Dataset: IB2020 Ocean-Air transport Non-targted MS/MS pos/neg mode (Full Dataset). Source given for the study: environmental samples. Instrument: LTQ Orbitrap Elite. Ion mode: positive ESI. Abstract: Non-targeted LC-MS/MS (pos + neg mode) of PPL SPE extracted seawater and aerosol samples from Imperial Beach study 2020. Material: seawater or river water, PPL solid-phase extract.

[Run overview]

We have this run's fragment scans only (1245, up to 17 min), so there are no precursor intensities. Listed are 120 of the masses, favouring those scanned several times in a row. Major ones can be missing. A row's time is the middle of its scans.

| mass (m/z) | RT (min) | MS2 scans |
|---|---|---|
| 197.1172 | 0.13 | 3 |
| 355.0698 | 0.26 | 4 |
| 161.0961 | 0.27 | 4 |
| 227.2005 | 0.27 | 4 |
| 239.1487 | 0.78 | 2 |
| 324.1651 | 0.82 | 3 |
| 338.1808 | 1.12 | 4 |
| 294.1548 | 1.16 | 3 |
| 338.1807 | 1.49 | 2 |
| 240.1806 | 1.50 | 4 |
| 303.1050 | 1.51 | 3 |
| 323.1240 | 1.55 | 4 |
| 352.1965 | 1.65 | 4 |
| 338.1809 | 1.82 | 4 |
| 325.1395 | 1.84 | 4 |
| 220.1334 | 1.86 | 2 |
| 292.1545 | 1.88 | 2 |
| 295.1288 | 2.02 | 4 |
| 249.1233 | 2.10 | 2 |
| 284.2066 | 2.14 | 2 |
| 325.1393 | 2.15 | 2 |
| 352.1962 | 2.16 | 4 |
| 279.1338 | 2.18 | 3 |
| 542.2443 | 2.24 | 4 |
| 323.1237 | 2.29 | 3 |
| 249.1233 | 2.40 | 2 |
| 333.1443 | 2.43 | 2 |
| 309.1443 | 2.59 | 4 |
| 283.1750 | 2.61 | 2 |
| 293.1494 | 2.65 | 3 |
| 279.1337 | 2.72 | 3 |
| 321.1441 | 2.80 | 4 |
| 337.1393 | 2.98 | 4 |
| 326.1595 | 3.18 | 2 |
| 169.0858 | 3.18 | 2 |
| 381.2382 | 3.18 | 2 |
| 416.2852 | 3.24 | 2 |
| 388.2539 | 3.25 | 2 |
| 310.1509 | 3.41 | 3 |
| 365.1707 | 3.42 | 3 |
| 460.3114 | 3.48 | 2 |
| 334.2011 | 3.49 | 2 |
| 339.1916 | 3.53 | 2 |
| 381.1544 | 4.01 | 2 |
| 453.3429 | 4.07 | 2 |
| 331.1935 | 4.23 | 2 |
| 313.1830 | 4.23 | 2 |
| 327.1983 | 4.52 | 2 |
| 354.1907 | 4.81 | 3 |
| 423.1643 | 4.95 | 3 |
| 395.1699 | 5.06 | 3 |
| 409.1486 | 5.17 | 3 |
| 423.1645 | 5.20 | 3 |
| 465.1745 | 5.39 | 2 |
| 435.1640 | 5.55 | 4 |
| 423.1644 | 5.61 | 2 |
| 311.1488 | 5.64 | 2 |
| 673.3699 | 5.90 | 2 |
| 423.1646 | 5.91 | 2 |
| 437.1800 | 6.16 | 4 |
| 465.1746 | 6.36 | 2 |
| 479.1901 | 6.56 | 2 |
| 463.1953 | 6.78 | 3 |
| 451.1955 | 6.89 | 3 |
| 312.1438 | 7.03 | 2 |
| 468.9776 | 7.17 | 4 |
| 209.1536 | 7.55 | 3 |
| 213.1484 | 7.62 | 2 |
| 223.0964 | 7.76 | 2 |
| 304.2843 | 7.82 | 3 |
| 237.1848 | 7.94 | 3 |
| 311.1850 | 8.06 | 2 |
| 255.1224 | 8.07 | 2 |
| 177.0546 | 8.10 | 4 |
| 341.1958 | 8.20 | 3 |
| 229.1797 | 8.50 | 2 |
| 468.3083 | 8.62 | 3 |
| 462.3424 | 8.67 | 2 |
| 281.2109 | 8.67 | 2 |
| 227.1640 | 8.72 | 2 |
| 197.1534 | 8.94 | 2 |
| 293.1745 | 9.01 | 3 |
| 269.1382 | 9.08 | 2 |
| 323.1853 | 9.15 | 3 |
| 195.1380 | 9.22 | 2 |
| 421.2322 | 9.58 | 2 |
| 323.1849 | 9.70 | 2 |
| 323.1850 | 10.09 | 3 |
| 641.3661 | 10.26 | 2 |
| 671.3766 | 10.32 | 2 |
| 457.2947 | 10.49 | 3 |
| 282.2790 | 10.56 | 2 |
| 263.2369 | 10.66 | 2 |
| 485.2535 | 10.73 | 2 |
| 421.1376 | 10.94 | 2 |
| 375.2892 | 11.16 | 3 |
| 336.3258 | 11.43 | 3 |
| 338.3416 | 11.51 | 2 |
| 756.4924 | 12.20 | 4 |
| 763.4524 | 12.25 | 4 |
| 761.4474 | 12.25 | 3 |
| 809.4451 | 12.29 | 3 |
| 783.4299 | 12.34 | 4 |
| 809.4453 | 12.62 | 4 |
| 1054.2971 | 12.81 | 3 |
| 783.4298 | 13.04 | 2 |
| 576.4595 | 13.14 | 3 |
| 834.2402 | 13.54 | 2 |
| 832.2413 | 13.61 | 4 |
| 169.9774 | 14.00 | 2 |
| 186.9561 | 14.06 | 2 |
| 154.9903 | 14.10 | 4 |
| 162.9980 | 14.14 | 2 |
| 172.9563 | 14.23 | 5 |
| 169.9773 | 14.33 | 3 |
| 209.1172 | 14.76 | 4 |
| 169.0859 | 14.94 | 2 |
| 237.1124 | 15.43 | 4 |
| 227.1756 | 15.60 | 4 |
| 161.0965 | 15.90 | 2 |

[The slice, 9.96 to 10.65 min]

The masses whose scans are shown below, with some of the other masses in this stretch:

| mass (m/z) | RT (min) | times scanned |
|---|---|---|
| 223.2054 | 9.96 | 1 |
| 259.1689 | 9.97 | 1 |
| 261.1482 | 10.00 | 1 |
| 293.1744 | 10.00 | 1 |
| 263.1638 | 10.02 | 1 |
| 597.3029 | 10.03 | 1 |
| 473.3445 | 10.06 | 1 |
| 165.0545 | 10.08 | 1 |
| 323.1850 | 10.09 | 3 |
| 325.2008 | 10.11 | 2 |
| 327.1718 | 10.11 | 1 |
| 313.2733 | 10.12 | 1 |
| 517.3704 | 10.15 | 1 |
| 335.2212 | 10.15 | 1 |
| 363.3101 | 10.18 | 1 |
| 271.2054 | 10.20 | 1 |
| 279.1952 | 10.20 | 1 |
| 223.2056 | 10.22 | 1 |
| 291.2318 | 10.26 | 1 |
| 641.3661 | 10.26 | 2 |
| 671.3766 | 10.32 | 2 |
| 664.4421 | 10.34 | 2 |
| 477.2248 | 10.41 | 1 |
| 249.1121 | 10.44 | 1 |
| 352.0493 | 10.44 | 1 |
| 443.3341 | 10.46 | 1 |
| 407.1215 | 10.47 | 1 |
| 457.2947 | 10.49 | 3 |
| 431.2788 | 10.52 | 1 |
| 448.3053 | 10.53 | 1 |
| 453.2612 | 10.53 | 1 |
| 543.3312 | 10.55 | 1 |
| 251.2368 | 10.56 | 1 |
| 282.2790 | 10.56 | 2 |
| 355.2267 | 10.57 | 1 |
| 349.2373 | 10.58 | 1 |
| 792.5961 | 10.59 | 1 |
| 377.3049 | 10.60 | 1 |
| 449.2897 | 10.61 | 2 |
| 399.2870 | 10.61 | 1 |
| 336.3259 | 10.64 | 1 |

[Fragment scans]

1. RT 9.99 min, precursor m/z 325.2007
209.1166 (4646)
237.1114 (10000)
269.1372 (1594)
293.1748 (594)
C18H29O5+; most likely C18H28O5 as [M+H]+. No structure assigned. Confidence 0.83.
Peaks: 209.1166 = C12H17O3+; 237.1114 = C13H17O4+; 269.1372 = C14H21O5+

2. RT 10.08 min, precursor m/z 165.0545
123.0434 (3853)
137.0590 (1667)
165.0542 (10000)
Ion formula C9H9O3+; adduct and structure open. Confidence 1.00.
Peaks: 123.0434 = C7H7O2+; 137.0590 = C8H9O2+; 165.0542 = precursor

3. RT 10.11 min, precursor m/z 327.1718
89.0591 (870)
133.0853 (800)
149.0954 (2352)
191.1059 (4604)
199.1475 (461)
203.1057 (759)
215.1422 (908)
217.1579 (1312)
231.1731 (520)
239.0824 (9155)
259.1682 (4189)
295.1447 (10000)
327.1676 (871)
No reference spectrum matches. Tentative formulas, best first: C17H28O4P+, score 0.72. If right, neutral C17H27O4P, [M+H]+. Under C17H28O4P+: peaks explained: 295.1447 C16H24O3P+, 239.0824 C12H16O3P+, 231.1731 C16H23O+, 217.1579 C15H21O+, 215.1422 C15H19O+, 199.1475 C15H19+, 149.0954 C10H13O+. Precursor loses CH4O to 295.1447.

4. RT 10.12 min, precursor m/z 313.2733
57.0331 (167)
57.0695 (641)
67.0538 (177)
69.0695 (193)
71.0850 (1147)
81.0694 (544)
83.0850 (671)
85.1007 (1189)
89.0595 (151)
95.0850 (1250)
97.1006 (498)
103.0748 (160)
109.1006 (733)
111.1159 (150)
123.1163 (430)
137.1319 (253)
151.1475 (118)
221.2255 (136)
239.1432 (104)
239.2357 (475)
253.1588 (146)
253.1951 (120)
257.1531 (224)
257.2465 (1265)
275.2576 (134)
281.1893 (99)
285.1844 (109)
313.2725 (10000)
Ion formula C19H37O3+; adduct and structure open. Confidence 1.00. Class: Glycerolipids.
Peaks: 57.0331 = C3H5O+; 57.0695 = C4H9+; 67.0538 = C5H7+; 69.0695 = C5H9+; 71.0850 = C5H11+; 81.0694 = C6H9+; 83.0850 = C6H11+; 85.1007 = C6H13+; 95.0850 = C7H11+; 97.1006 = C7H13+; 103.0748 = C5H11O2+; 109.1006 = C8H13+; 111.1159 = C8H15+; 123.1163 = C9H15+; 137.1319 = C10H17+; 151.1475 = C11H19+; 221.2255 = C16H29+; 239.2357 = C16H31O+; 257.2465 = C16H33O2+; 275.2576 = C16H35O3+; 313.2725 = precursor

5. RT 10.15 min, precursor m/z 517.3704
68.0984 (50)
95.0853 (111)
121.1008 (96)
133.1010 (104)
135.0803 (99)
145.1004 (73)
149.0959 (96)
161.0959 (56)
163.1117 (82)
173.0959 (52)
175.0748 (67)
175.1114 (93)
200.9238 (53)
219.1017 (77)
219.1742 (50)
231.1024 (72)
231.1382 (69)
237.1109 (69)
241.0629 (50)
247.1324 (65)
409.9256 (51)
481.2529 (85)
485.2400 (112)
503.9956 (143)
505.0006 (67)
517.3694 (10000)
C26H54NaO8+; most likely C26H54O8 as [M+Na]+. No structure assigned. Another ion of the same compound would help confirm this. Confidence 0.79.
Peaks: 95.0853 = C7H11+; 121.1008 = C9H13+; 133.1010 = C10H13+; 135.0803 = C9H11O+; 145.1004 = C11H13+; 149.0959 = C10H13O+; 161.0959 = C11H13O+; 163.1117 = C11H15O+; 173.0959 = C12H13O+; 175.0748 = C11H11O2+; 175.1114 = C12H15O+; 219.1742 = C15H23O+; 517.3694 = precursor

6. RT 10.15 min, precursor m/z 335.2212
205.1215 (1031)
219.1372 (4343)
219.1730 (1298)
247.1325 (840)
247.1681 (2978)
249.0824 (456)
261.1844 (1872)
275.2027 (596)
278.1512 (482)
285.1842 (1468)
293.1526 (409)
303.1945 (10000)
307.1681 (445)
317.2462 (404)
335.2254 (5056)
C20H31O4+; most likely C20H30O4 as [M+H]+. No structure assigned. Confidence 0.80.
Peaks: 205.1215 = C13H17O2+; 219.1372 = C14H19O2+; 219.1730 = C15H23O+; 247.1325 = C15H19O3+; 247.1681 = C16H23O2+; 261.1844 = C17H25O2+; 285.1842 = C19H25O2+; 303.1945 = C19H27O3+

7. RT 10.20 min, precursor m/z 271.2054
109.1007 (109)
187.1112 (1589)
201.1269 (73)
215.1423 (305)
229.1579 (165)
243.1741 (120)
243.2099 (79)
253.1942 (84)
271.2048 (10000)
Ion formula C19H27O+; adduct and structure open. Confidence 1.00.
Peaks: 109.1007 = C8H13+; 187.1112 = C13H15O+; 201.1269 = C14H17O+; 215.1423 = C15H19O+; 229.1579 = C16H21O+; 243.1741 = C17H23O+; 243.2099 = C18H27+; 253.1942 = C19H25+; 271.2048 = precursor

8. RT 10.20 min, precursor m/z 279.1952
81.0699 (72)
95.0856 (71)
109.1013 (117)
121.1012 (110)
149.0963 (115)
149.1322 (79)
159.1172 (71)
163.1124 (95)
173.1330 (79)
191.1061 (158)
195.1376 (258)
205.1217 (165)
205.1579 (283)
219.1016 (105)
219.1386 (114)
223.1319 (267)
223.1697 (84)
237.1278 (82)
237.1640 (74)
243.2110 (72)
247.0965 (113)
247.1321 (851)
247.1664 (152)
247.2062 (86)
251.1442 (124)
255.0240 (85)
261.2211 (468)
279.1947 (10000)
Best ion formula, uncertain: C17H27O3+.

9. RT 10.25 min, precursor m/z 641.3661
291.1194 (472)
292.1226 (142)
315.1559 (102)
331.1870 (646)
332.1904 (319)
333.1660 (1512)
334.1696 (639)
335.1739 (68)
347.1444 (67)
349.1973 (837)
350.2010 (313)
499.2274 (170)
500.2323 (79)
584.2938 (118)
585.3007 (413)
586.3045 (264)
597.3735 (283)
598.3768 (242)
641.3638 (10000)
C35H54NaO9+; most likely C35H54O9 as [M+Na]+. No structure assigned. Confidence 0.84.
Peaks: 291.1194 = C14H20NaO5+; 315.1559 = C17H24NaO4+; 331.1870 = C18H28NaO4+; 333.1660 = C17H26NaO5+; 347.1444 = C17H24NaO6+; 349.1973 = C18H30NaO5+; 499.2274 = C26H36NaO8+; 585.3007 = C31H46NaO9+; 597.3735 = C34H54NaO7+; 641.3638 = precursor

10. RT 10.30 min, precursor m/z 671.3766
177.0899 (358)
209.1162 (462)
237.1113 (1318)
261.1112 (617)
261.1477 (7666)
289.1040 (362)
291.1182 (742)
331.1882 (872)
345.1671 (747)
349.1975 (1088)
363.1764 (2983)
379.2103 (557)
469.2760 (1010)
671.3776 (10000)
C36H56NaO10+; most likely C36H56O10 as [M+Na]+. No structure assigned. A better scan would help confirm this. Confidence 0.85.
Peaks: 177.0899 = C11H13O2+; 209.1162 = C12H17O3+; 237.1113 = C13H17O4+; 261.1112 = C15H17O4+; 261.1477 = C16H21O3+; 289.1040 = C14H18NaO5+; 291.1182 = C14H20NaO5+; 331.1882 = C20H27O4+; 349.1975 = C18H30NaO5+; 363.1764 = C18H28NaO6+; 379.2103 = C21H31O6+; 469.2760 = C23H42NaO8+; 671.3776 = precursor

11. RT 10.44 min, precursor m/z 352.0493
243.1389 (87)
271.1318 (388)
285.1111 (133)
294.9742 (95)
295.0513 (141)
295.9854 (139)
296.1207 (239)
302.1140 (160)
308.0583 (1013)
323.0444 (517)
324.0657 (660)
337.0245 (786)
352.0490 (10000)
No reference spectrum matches. Formula: undetermined. Precursor loses CO2 to 308.0583, C4H8 to 295.9854.

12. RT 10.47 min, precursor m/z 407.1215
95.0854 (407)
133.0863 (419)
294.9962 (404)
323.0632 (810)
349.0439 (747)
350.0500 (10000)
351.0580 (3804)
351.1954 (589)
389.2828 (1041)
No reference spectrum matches. Tentative formulas, best first: C22H22ClF2O3+, score 0.16. Precursor loses C4H8 to 351.0580.

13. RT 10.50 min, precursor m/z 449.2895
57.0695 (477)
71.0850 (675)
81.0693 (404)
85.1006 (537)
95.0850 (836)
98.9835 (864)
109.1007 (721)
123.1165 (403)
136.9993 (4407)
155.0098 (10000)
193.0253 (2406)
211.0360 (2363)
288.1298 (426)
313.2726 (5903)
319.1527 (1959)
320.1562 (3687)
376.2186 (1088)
Best ion formula, uncertain: C26H41O6+. A better scan would help confirm this. Much of the strong signal is not assigned to this ion.

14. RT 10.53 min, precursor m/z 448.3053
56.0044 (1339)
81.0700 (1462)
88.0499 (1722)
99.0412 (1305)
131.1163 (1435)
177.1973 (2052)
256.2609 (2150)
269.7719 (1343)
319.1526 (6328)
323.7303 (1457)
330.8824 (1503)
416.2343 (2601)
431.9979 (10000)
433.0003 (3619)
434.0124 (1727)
Best ion formula, uncertain: C26H42NO5+. Another ion of the same compound would help confirm this.

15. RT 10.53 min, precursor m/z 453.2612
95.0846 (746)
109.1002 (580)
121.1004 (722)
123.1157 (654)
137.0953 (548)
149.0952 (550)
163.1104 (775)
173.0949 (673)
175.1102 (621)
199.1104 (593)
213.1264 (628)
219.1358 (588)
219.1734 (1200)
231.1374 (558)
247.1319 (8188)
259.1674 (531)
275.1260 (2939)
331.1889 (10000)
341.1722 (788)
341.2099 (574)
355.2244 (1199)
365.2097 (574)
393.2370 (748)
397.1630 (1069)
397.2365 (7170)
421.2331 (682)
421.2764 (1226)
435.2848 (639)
C26H38NaO5+; most likely C26H38O5 as [M+Na]+. No structure assigned. Another ion of the same compound would help confirm this. Confidence 0.80.
Peaks: 95.0846 = C7H11+; 109.1002 = C8H13+; 121.1004 = C9H13+; 123.1157 = C9H15+; 137.0953 = C9H13O+; 149.0952 = C10H13O+; 163.1104 = C11H15O+; 173.0949 = C12H13O+; 175.1102 = C12H15O+; 199.1104 = C14H15O+; 213.1264 = C15H17O+; 219.1734 = C15H23O+; 231.1374 = C15H19O2+; 247.1319 = C15H19O3+; 259.1674 = C17H23O2+; 275.1260 = C16H19O4+; 331.1889 = C20H27O4+; 341.2099 = C22H29O3+; 355.2244 = C23H31O3+; 365.2097 = C24H29O3+; 397.2365 = C25H33O4+; 421.2331 = C25H34NaO4+

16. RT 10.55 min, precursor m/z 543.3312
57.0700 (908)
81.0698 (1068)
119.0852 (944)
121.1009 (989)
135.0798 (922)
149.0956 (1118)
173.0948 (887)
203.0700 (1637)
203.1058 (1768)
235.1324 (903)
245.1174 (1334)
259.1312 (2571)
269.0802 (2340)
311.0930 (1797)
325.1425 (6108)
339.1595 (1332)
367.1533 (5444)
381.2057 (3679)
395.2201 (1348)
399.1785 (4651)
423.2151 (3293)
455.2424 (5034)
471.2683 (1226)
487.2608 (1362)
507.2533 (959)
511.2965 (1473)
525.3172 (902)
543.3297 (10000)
Best ion formula, uncertain: C32H47O7+. Confidence 0.66.
Peaks: 57.0700 = C4H9+; 81.0698 = C6H9+; 119.0852 = C9H11+; 121.1009 = C9H13+; 135.0798 = C9H11O+; 149.0956 = C10H13O+; 173.0948 = C12H13O+; 203.0700 = C12H11O3+; 203.1058 = C13H15O2+; 235.1324 = C14H19O3+; 259.1312 = C16H19O3+; 269.0802 = C16H13O4+; 325.1425 = C20H21O4+; 395.2201 = C25H31O4+; 399.1785 = C23H27O6+; 543.3297 = precursor

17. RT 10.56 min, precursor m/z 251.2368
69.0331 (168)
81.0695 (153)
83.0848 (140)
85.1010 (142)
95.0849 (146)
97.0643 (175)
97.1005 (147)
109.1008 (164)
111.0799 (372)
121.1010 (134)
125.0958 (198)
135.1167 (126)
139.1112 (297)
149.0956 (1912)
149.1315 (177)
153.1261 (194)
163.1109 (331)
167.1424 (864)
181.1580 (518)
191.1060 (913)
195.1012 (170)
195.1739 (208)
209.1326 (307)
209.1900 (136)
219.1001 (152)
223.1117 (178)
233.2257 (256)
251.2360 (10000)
C17H31O+; most likely C17H30O as [M+H]+. No structure assigned.

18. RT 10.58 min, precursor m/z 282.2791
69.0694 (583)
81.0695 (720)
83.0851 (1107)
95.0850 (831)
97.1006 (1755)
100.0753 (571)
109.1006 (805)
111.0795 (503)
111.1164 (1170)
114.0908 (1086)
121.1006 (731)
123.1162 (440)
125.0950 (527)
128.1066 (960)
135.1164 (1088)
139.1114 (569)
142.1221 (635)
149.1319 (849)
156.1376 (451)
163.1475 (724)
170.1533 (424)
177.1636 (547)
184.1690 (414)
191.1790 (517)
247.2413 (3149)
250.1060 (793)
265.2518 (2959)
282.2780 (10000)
Tentatively the lipid FA 18:1 amide (C18H35NO, [M+H]+). Confidence 0.52.
Peaks: 69.0694 = C5H9+; 81.0695 = C6H9+; 83.0851 = C6H11+; 95.0850 = C7H11+; 97.1006 = C7H13+; 100.0753 = C5H10NO+; 109.1006 = C8H13+; 111.0795 = C7H11O+; 111.1164 = C8H15+; 114.0908 = C6H12NO+; 121.1006 = C9H13+; 123.1162 = C9H15+; 125.0950 = C8H13O+; 128.1066 = C7H14NO+; 135.1164 = C10H15+; 139.1114 = C9H15O+; 142.1221 = C8H16NO+; 149.1319 = C11H17+; 156.1376 = C9H18NO+; 170.1533 = C10H20NO+; 184.1690 = C11H22NO+; 247.2413 = C18H31+; 265.2518 = C18H33O+; 282.2780 = precursor

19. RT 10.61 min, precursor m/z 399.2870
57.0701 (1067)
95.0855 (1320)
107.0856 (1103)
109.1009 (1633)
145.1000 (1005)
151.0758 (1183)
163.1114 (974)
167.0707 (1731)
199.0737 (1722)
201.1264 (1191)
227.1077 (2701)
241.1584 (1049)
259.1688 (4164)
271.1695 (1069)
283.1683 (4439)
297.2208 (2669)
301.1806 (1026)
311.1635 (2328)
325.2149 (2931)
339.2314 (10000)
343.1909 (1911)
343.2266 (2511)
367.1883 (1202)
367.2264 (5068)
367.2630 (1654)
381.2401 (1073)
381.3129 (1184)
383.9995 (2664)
Ion formula C24H40NaO3+; adduct and structure open. Another ion of the same compound would help confirm this.

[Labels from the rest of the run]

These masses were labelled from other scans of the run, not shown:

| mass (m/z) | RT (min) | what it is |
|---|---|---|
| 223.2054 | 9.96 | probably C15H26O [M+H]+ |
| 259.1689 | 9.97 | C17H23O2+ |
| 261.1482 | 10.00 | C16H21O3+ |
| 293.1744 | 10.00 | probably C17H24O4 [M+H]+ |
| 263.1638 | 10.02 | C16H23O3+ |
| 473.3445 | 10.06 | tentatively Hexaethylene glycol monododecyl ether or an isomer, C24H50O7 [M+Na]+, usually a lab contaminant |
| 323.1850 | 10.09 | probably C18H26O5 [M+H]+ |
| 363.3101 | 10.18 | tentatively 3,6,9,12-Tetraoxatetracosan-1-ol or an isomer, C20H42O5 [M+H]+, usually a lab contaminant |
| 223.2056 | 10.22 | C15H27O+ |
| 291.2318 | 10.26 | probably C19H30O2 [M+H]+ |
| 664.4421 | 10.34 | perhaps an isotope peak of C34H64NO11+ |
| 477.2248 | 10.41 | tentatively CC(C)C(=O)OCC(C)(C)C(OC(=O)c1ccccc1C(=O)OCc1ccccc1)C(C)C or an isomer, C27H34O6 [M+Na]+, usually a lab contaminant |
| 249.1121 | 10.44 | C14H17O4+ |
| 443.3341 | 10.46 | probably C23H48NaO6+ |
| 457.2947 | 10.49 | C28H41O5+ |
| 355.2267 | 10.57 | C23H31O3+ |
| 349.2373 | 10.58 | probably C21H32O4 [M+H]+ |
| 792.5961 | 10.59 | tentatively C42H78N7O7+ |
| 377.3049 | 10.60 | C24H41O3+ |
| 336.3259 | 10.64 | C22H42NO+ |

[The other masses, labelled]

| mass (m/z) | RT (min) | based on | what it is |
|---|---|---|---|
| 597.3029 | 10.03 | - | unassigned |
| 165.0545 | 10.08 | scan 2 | C9H9O3+ |
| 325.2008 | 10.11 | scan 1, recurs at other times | probably C18H28O5 [M+H]+ (perhaps background, or a peak's tail) |
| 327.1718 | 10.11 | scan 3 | unassigned |
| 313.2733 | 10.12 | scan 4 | C19H37O3+ |
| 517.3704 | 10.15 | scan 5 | probably C26H54O8 [M+Na]+ |
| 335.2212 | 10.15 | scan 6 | probably C20H30O4 [M+H]+ |
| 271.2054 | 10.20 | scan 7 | C19H27O+ |
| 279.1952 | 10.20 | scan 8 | tentatively C17H27O3+ |
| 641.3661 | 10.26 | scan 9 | probably C35H54O9 [M+Na]+ |
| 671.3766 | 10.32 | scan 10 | probably C36H56O10 [M+Na]+ |
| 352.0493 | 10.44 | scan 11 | unassigned |
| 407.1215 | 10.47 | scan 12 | unassigned |
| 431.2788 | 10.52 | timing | probably [M+H]+ of the molecule that gives 453.2612 (C26H38O5) |
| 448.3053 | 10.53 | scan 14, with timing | probably [M+NH4]+ of the molecule that gives 453.2612 (C26H38O5) |
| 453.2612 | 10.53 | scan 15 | probably C26H38O5 [M+Na]+ |
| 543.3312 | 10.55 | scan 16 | tentatively C32H47O7+ |
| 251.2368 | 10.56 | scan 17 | probably C17H30O [M+H]+ |
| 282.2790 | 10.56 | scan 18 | tentatively FA 18:1 amide, C18H35NO [M+H]+, usually a lab contaminant |
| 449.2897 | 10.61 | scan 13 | tentatively C26H41O6+ (the spectrum may be mixed) |
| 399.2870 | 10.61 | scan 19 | probably C24H40NaO3+ |

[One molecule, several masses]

- At 10.53 min, 3 masses probably come from one molecule, C26H38O5: 453.2612 [M+Na]+, 431.2788 [M+H]+ and 448.3053 [M+NH4]+.